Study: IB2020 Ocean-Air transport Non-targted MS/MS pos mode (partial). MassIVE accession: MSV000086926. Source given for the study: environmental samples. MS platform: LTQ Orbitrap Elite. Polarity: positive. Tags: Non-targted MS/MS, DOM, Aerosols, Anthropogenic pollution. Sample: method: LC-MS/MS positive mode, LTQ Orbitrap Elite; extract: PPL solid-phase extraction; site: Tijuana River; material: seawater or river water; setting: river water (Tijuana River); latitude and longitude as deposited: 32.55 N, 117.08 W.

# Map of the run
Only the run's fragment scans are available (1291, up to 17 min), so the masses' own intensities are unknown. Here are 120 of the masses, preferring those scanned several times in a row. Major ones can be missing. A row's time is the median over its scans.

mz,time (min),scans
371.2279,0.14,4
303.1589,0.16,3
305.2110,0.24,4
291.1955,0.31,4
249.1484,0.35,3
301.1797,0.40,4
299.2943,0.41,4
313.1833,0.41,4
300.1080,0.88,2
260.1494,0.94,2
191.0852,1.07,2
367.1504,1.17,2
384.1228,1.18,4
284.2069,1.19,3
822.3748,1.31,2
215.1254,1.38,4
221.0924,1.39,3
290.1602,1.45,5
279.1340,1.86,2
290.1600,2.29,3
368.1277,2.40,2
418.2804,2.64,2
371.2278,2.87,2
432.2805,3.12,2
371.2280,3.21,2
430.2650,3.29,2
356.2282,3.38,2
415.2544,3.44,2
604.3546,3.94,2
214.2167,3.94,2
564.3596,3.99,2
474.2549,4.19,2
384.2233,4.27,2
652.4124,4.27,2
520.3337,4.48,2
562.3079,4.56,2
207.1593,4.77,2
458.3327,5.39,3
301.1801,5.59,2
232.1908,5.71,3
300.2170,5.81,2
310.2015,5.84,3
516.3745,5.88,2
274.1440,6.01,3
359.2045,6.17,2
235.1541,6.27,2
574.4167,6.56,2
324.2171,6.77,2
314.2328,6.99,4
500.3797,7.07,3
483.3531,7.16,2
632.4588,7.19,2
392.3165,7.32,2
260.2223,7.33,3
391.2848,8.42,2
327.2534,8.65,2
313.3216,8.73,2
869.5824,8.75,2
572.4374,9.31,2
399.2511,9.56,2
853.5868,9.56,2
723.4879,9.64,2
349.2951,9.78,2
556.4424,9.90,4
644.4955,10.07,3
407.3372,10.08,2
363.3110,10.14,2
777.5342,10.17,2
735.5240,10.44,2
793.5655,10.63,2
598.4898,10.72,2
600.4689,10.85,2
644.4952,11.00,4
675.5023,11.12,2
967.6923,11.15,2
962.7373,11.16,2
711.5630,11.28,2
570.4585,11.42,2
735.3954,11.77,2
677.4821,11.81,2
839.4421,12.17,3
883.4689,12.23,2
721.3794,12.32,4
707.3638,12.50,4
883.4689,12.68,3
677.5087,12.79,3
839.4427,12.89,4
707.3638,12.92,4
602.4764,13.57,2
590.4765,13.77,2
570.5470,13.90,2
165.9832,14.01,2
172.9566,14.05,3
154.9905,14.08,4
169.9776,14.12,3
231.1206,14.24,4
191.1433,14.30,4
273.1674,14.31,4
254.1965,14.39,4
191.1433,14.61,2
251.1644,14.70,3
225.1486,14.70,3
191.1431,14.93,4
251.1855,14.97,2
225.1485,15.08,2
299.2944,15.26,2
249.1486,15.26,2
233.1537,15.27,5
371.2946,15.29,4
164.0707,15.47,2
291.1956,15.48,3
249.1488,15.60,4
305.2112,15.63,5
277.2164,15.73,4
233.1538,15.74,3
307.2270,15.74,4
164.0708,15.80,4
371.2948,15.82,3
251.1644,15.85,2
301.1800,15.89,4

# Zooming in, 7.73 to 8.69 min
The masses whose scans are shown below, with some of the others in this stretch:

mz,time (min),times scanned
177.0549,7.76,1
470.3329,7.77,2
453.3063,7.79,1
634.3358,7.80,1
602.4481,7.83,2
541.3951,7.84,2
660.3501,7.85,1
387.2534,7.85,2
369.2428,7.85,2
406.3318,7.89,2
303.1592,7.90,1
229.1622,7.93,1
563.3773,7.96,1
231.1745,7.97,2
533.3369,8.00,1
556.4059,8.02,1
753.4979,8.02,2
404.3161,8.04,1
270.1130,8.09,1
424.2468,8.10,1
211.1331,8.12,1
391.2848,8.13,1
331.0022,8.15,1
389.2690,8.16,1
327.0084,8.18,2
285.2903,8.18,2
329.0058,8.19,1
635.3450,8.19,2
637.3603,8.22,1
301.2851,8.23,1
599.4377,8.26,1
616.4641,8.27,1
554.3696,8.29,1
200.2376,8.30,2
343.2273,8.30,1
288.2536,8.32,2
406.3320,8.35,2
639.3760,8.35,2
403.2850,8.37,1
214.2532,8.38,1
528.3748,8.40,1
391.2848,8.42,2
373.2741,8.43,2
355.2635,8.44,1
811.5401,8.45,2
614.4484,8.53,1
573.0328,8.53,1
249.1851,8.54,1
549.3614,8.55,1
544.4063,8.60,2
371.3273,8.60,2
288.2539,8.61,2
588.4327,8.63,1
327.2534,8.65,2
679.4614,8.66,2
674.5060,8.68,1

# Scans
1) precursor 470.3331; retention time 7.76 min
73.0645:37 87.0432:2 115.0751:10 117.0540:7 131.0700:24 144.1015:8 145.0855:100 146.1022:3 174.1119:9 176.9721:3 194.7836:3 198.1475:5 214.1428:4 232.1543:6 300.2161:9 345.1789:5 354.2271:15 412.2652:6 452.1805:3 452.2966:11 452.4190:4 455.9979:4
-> Likely formula C22H44O9 ([M+NH4]+, ion C22H48NO9+). This scan alone may not settle the call.
Peak formulas, by exact mass: 73.0645 C4H9O+; 115.0751 C6H11O2+; 117.0540 C5H9O3+; 131.0700 C6H11O3+; 145.0855 C7H13O3+; 174.1119 C8H16NO3+; 198.1475 C11H20NO2+; 232.1543 C11H22NO4+; 354.2271 C19H32NO5+

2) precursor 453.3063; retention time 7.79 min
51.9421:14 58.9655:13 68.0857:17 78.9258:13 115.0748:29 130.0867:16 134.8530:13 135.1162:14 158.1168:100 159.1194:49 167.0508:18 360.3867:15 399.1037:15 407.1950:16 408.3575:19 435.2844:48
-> Small ions: 158.1168 C8H16NO2+, 135.1162 C10H15+, 115.0748 C6H11O2+.

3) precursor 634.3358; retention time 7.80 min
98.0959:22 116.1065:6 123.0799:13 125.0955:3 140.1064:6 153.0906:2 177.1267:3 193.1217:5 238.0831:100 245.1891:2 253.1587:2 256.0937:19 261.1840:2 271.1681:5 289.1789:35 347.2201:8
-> Small ions: 140.1064 C8H14NO+, 123.0799 C8H11O+, 116.1065 C6H14NO+, 98.0959 C6H12N+. Candidate ion formulas, none certain: C30H53NO11P+ 0.38; C35H49NNaO8+ 0.15.

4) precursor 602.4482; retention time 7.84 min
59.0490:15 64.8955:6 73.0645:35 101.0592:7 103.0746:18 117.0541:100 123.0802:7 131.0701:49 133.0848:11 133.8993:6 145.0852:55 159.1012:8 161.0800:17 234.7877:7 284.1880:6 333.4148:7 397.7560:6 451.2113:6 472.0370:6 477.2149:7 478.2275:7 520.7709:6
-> Likely formula C29H60O11 ([M+NH4]+, ion C29H64NO11+).
Peak formulas, by exact mass: 59.0490 C3H7O+; 73.0645 C4H9O+; 101.0592 C5H9O2+; 103.0746 C5H11O2+; 117.0541 C5H9O3+; 123.0802 C8H11O+; 131.0701 C6H11O3+; 133.0848 C6H13O3+; 145.0852 C7H13O3+; 159.1012 C8H15O3+; 161.0800 C7H13O4+

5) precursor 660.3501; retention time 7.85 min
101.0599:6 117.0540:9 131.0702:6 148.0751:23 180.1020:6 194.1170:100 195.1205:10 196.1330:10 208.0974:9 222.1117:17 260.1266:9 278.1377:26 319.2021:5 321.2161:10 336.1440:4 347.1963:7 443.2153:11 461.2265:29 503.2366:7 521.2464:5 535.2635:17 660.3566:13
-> Small ions: 131.0702 C6H11O3+, 117.0540 C5H9O3+. Candidate ion formulas, none certain: C34H50N3O10+ 0.28.

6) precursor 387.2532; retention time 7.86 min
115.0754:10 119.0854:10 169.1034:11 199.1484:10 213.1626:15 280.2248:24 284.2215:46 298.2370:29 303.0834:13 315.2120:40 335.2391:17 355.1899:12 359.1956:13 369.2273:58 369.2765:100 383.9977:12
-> Ion formula C24H35O4+; adduct and structure open. This scan alone may not settle the call.

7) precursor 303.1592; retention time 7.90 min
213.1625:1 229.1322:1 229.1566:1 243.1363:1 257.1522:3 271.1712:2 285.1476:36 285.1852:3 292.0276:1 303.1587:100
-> Likely formula C18H22O4 ([M+H]+, ion C18H23O4+).
Candidates for C18H22O4 [M+H]+, with the chance of each: CC1(C)CCCC2(C)c3cc(O)c(C(=O)O)cc3C(=O)CC12 (in silico): 0.05; Compound3 from S.guyanensis, CC1(C)C(=O)CCC2(C)c3cc(O)c(C(=O)O)cc3CCC12: 0.05; CC1=C2C=C3CCC4C(C)(C)OC(=O)C4(C)C3CC2OC1=O: 0.04; CC1=CC2c3c(cc(C)c(C(=O)O)c3O)OC(C)(C)C2CC1: 0.03; something else: 0.83
Peak formulas, by exact mass: 257.1522 C17H21O2+ (loss of CH2O2); 285.1476 C18H21O3+ (loss of H2O); 303.1587 C18H23O4+ (precursor)

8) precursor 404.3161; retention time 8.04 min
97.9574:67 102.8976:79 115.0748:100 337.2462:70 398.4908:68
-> Best ion formula, uncertain: C25H42NO3+.

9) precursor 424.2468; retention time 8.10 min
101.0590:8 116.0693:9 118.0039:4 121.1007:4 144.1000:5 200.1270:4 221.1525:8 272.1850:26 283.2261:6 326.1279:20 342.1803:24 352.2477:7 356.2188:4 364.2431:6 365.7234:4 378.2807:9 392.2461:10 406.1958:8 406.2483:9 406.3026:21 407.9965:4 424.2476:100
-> Losses from the precursor: C2H8NO4P to 283.2261. Small ions: 121.1007 C9H13+, 101.0590 C5H9O2+.

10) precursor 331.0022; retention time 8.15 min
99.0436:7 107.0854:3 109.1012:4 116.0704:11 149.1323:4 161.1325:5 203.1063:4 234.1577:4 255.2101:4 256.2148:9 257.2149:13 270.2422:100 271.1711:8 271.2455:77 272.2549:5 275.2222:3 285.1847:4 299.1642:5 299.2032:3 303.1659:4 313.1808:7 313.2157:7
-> Small ions: 116.0704 C5H10NO2+, 99.0436 C5H7O2+.

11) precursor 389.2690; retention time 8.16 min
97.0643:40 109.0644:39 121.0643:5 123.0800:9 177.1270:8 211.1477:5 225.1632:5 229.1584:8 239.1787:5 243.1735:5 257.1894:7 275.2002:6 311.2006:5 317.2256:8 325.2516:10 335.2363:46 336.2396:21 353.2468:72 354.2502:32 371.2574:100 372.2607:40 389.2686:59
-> Tentatively 12beta-Hydroxy-3-oxochol-4-en-24-oic Acid, CC(CCC(=O)O)C1CCC2C3CCC4=CC(=O)CCC4(C)C3CC(O)C12C or a related isomer (C24H36O4, [M+H]+).
Candidates for C24H36O4 [M+H]+, with the chance of each: 12beta-Hydroxy-3-oxochol-4-en-24-oic Acid, CC(CCC(=O)O)C1CCC2C3CCC4=CC(=O)CCC4(C)C3CC(O)C12C: 0.34; 6beta-Hydroxy-3-oxochol-4-en-24-oic Acid, CC(CCC(=O)O)C1CCC2C3CC(O)C4=CC(=O)CCC4(C)C3CCC12C: 0.05; something else: 0.61
Peak formulas, by exact mass: 97.0643 C6H9O+; 109.0644 C7H9O+; 121.0643 C8H9O+; 123.0800 C8H11O+; 177.1270 C12H17O+; 211.1477 C16H19+; 225.1632 C17H21+; 229.1584 C16H21O+; 239.1787 C18H23+; 243.1735 C17H23O+; 257.1894 C18H25O+; 275.2002 C18H27O2+; 317.2256 C24H29+; 325.2516 C23H33O+ (loss of CH2O2 + H2O); 335.2363 C24H31O+ (loss of 3 H2O); 353.2468 C24H33O2+ (loss of 2 H2O); 371.2574 C24H35O3+ (loss of H2O); 389.2686 C24H37O4+ (precursor)

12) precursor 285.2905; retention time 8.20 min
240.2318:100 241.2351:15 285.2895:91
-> Likely formula C17H36N2O ([M+H]+, ion C17H37N2O+).
Candidates for C17H36N2O [M+H]+, with the chance of each: N-[3-(Dimethylamino)propyl]dodecanamide, CCCCCCCCCCCC(=O)NCCCN(C)C: 0.29; N-[2-(dimethylamino)ethyl]tridecanamide, CCCCCCCCCCCCC(=O)NCCN(C)C: 0.06; N-[3-(ethylamino)propyl]dodecanamide, CCCCCCCCCCCC(=O)NCCCNCC: 0.04; something else: 0.61
Peak formulas, by exact mass: 240.2318 C15H30NO+ (loss of C2H7N); 285.2895 C17H37N2O+ (precursor)

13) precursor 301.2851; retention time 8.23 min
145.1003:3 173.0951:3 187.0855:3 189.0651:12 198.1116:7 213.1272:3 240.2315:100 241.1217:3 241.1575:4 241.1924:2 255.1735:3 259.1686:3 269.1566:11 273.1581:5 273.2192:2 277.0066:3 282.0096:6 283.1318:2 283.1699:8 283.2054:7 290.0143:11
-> Likely formula C17H36N2O2 ([M+H]+, ion C17H37N2O2+).
Candidates for C17H36N2O2 [M+H]+, with the chance of each: lauramidopropyl dimethylamine oxide, CCCCCCCCCCCC(=O)NCCC[N+](C)(C)[O-]: 0.40; something else: 0.60
Peak formulas, by exact mass: 240.2315 C15H30NO+ (loss of C2H7NO)

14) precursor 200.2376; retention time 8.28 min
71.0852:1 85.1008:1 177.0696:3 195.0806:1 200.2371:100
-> Best ion formula, uncertain: C13H30N+.

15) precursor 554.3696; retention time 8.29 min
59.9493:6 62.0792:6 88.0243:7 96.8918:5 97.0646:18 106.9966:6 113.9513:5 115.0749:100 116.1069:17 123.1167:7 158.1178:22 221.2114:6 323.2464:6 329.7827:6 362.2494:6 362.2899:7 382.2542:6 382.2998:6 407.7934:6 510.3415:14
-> Best ion formula, uncertain: C30H52NO8+.
Candidates for C30H51NO8 [M+H]+, with the chance of each: CCC1OC(=O)CC(O)C(C)C(OC2OC(C)CC(N(C)C)C2O)C(C)CC(C)C(=O)C=CC2(C)OC2C1C: 0.16; CCC1OC(=O)C(C)=CC(C)C(OC2OC(C)CC(N(C)C)C2O)C(C)(OC)CC(C)C(=O)C(C)=CC1(C)O: 0.03; Izenamicin B2, CCC1OC(=O)CC(O)C(C)C(OC2OC(C)CC(N(C)C)C2O)C(C)CC(C)C(=O)C=CC(C)=CC1CO: 0.03; something else: 0.78
Peak formulas, by exact mass: 97.0646 C6H9O+; 106.9966 C2H3O5+; 115.0749 C6H11O2+; 116.1069 C6H14NO+; 123.1167 C9H15+; 158.1178 C8H16NO2+; 510.3415 C28H48NO7+ (loss of C2H4O)

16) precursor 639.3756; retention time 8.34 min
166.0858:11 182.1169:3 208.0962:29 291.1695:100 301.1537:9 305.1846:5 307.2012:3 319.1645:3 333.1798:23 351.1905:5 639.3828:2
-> Small ions: 166.0858 C9H12NO2+. Candidate ion formulas, none certain: C35H51N4O7+ 0.38.

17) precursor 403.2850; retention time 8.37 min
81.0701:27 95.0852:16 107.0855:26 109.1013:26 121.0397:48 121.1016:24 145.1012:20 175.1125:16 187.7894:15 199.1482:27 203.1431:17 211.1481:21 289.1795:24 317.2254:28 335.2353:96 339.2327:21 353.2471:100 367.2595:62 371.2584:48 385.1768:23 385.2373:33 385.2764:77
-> Likely formula C25H38O4 ([M+H]+, ion C25H39O4+). Class: Steroids and steroid derivatives.
Candidates, with the chance of each: COC(=O)CCC(C)C1CCC2C3C(=O)CC4CC(O)CCC4(C)C3CC(O)C12C as [M+H-H2O]+: 0.14; COC(=O)CCC(C)C1CCC2C3C(=O)CC4CC5OC5CC4(C)C3CCC12C as [M+H]+: 0.04; Methyl 3,6-dioxo-5beta-cholan-24-oate, COC(=O)CCC(C)C1CCC2C3CC(=O)C4CC(=O)CCC4(C)C3CCC12C as [M+H]+: 0.04; something else: 0.78
Peak formulas, by exact mass: 81.0701 C6H9+; 95.0852 C7H11+; 107.0855 C8H11+; 109.1013 C8H13+; 121.1016 C9H13+; 145.1012 C11H13+; 199.1482 C15H19+; 203.1431 C14H19O+; 211.1481 C16H19+; 289.1795 C18H25O3+; 317.2254 C24H29+; 335.2353 C24H31O+; 353.2471 C24H33O2+

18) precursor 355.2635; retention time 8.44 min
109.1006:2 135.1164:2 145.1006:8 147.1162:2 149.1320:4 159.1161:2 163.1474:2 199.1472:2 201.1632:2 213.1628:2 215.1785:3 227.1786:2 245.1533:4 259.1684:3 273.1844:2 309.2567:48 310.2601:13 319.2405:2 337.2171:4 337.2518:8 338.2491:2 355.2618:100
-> Ion formula C24H35O2+; adduct and structure open.
Peak formulas, by exact mass: 135.1164 C10H15+; 145.1006 C11H13+; 149.1320 C11H17+; 163.1474 C12H19+; 199.1472 C15H19+; 201.1632 C15H21+; 213.1628 C16H21+; 215.1785 C16H23+; 227.1786 C17H23+; 245.1533 C16H21O2+; 259.1684 C17H23O2+ (loss of C7H12); 309.2567 C23H33+ (loss of CH2O2); 337.2518 C24H33O+ (loss of H2O); 355.2618 C24H35O2+ (precursor)

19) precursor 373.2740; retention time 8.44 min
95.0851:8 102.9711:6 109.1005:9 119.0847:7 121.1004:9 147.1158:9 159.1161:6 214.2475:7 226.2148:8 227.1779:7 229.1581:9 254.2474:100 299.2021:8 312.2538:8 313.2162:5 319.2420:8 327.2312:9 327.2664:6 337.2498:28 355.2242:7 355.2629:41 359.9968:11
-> Likely formula C24H36O3 ([M+H]+, ion C24H37O3+).

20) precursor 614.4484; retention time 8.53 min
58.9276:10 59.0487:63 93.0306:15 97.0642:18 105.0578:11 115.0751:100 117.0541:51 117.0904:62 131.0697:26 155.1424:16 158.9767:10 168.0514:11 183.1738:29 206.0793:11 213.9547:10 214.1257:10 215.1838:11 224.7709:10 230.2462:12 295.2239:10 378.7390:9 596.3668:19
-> Likely formula C30H60O11 ([M+NH4]+, ion C30H64NO11+). Class: Organooxygen compounds. This scan alone may not settle the call.
Candidates for C30H60O11 [M+NH4]+, with the chance of each: CC(O)COC(C)COC(C)COC(C)COC(C)COC(C)COC(C)COC(C)COC(C)COCC1CO1 (in silico): 0.12; something else: 0.88
Peak formulas, by exact mass: 59.0487 C3H7O+; 97.0642 C6H9O+; 115.0751 C6H11O2+; 117.0541 C5H9O3+; 117.0904 C6H13O2+; 131.0697 C6H11O3+; 155.1424 C10H19O+; 183.1738 C12H23O+; 230.2462 C14H32NO+

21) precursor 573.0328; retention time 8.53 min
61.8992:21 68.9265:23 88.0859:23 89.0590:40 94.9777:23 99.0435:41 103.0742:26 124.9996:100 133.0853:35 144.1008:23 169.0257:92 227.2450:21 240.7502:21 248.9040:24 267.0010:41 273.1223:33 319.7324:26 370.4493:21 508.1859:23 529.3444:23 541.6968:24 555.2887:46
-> Small ions: 133.0853 C6H13O3+, 99.0435 C5H7O2+, 89.0590 C4H9O2+. Possible markers: 133.0853 (polyethylene glycol unit), 89.0590 (polyethylene glycol unit).

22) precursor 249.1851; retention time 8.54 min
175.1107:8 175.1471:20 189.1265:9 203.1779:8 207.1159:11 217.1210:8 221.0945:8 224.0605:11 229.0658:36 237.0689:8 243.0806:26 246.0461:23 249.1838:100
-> Ion formula C16H25O2+; adduct and structure open. This scan alone may not settle the call.

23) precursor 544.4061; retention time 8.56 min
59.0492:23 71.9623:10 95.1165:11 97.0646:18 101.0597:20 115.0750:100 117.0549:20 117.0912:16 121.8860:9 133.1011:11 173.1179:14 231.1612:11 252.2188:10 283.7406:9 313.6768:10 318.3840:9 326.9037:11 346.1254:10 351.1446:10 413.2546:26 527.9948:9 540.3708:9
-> Likely formula C26H54O10 ([M+NH4]+, ion C26H58NO10+). This scan alone may not settle the call.
Candidates for C26H54O10 [M+NH4]+, with the chance of each: CCCCCCCCOCCOCCOCCOCCOCCOCCOCCOCCOCCO: 0.28; something else: 0.72
Peak formulas, by exact mass: 59.0492 C3H7O+; 97.0646 C6H9O+; 101.0597 C5H9O2+; 115.0750 C6H11O2+; 117.0549 C5H9O3+; 117.0912 C6H13O2+; 133.1011 C10H13+; 231.1612 C15H21NO+•

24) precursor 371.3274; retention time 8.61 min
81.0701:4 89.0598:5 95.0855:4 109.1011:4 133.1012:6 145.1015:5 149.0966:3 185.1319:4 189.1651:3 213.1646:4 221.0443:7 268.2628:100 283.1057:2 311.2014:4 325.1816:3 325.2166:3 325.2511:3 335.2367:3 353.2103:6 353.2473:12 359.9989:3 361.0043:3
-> Ion formula C21H43N2O3+; adduct and structure open.
Peak formulas, by exact mass: 95.0855 C7H11+; 109.1011 C8H13+; 133.1012 C10H13+; 145.1015 C11H13+; 268.2628 C17H34NO+

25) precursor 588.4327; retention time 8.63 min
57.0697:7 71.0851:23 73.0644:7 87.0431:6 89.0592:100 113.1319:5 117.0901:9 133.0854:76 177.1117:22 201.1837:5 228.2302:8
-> Tentatively CCCCCCCCOCCOCCOCCOCCOCCOCCOCCOCCOCCOCCO (C28H58O11, [M+NH4]+). Class: Organooxygen compounds.
Candidates for C28H58O11 [M+NH4]+, with the chance of each: CCCCCCCCOCCOCCOCCOCCOCCOCCOCCOCCOCCOCCO: 0.50; CCCCC(CC)COCCOCCOCCOCCOCCOCCOCCOCCOCCOCCO: 0.06; something else: 0.44
Peak formulas, by exact mass: 57.0697 C4H9+; 71.0851 C5H11+; 73.0644 C4H9O+; 87.0431 C4H7O2+; 89.0592 C4H9O2+; 113.1319 C8H17+; 117.0901 C6H13O2+; 133.0854 C6H13O3+; 177.1117 C8H17O4+; 201.1837 C12H25O2+

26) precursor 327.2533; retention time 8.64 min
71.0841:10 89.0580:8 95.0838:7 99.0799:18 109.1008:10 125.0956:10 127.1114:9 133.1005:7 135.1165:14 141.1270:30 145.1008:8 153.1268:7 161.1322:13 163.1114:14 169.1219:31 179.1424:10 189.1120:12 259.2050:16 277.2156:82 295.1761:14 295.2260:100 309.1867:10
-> Likely formula C19H34O4 ([M+H]+, ion C19H35O4+). Class: Fatty Acyls.
Candidates for C19H34O4 [M+H]+, with the chance of each: CCCCCC(=O)CCCC(=O)CCCCCCCC(=O)OC (in silico): 0.08; methyl 9,12-dioxooctadecanoate, CCCCCCC(=O)CCC(=O)CCCCCCCC(=O)OC: 0.05; something else: 0.87
Peak formulas, by exact mass: 99.0799 C6H11O+; 109.1008 C8H13+; 125.0956 C8H13O+; 127.1114 C8H15O+; 133.1005 C10H13+; 135.1165 C10H15+; 141.1270 C9H17O+; 145.1008 C11H13+; 153.1268 C10H17O+; 161.1322 C12H17+; 163.1114 C11H15O+; 169.1219 C10H17O2+; 179.1424 C12H19O+; 189.1120 C9H17O4+; 259.2050 C18H27O+; 277.2156 C18H29O2+; 295.2260 C18H31O3+ (loss of CH4O)

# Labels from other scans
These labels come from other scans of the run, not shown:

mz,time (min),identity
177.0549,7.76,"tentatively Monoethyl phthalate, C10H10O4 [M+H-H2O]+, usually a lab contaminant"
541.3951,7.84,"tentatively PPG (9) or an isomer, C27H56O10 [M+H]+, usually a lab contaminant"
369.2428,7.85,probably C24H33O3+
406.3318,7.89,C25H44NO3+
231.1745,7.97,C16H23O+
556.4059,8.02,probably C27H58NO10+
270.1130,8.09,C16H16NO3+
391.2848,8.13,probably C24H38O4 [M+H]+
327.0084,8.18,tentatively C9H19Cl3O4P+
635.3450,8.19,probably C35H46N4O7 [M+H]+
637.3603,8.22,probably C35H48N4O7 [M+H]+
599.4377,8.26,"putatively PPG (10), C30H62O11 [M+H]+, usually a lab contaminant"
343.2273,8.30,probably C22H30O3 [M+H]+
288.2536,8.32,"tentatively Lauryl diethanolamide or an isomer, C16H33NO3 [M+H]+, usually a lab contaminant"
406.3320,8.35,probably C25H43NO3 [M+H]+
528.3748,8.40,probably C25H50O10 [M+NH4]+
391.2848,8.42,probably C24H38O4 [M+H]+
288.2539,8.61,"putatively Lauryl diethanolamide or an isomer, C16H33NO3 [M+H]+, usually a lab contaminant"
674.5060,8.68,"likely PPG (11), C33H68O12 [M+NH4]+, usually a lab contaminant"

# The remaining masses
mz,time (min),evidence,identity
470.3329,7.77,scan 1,probably C22H44O9 [M+NH4]+
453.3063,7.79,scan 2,no label
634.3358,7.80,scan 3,no label
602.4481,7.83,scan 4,probably C29H60O11 [M+NH4]+
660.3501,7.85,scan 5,no label
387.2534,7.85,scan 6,probably C24H35O4+
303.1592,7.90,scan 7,probably C18H22O4 [M+H]+
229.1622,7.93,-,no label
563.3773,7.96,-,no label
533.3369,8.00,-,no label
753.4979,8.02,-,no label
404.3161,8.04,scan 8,tentatively C25H42NO3+
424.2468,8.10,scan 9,no label
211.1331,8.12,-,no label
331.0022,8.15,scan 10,no label
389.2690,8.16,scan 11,"tentatively 12beta-Hydroxy-3-oxochol-4-en-24-oic Acid or an isomer, C24H36O4 [M+H]+"
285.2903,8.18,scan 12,probably C17H36N2O [M+H]+
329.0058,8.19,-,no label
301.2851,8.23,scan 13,probably C17H36N2O2 [M+H]+
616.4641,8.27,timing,"probably [M+NH4]+ of the molecule that gives 599.4377 (putatively PPG (10)), usually a lab contaminant"
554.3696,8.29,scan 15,tentatively C30H52NO8+
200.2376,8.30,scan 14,tentatively C13H30N+
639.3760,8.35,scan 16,no label
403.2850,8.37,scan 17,probably C25H38O4 [M+H]+
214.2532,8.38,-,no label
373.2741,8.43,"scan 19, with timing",probably [M+H-H2O]+ of the molecule that gives 391.2848 (C24H38O4)
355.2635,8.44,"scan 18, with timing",probably [M+H-2H2O]+ of the molecule that gives 391.2848 (C24H38O4)
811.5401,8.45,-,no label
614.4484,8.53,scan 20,probably C30H60O11 [M+NH4]+
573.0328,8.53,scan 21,no label
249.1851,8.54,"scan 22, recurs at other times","probably C16H25O2+ (perhaps background, or a peak's tail)"
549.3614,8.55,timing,probably [M+Na]+ of the molecule that gives 544.4063 (C26H54O10)
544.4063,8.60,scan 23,probably C26H54O10 [M+NH4]+
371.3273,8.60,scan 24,C21H43N2O3+
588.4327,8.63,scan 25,"tentatively CCCCCCCCOCCOCCOCCOCCOCCOCCOCCOCCOCCOCCO, C28H58O11 [M+NH4]+, usually a lab contaminant"
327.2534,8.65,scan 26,probably C19H34O4 [M+H]+
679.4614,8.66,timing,"probably [M+Na]+ of the molecule that gives 674.5060 (likely PPG (11)), usually a lab contaminant"

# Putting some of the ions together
- At 8.26 min, 2 masses probably come from one molecule, putatively PPG (10) (C30H62O11), usually a lab contaminant: 599.4377 [M+H]+ and 616.4641 [M+NH4]+.
- At 8.42 min, 3 masses probably come from one molecule, C24H38O4: 391.2848 [M+H]+, 373.2741 [M+H-H2O]+ and 355.2635 [M+H-2H2O]+.
- At 8.60 min, 2 masses probably come from one molecule, C26H54O10: 544.4063 [M+NH4]+ and 549.3614 [M+Na]+.
- At 8.68 min, 2 masses probably come from one molecule, likely PPG (11) (C33H68O12), usually a lab contaminant: 674.5060 [M+NH4]+ and 679.4614 [M+Na]+.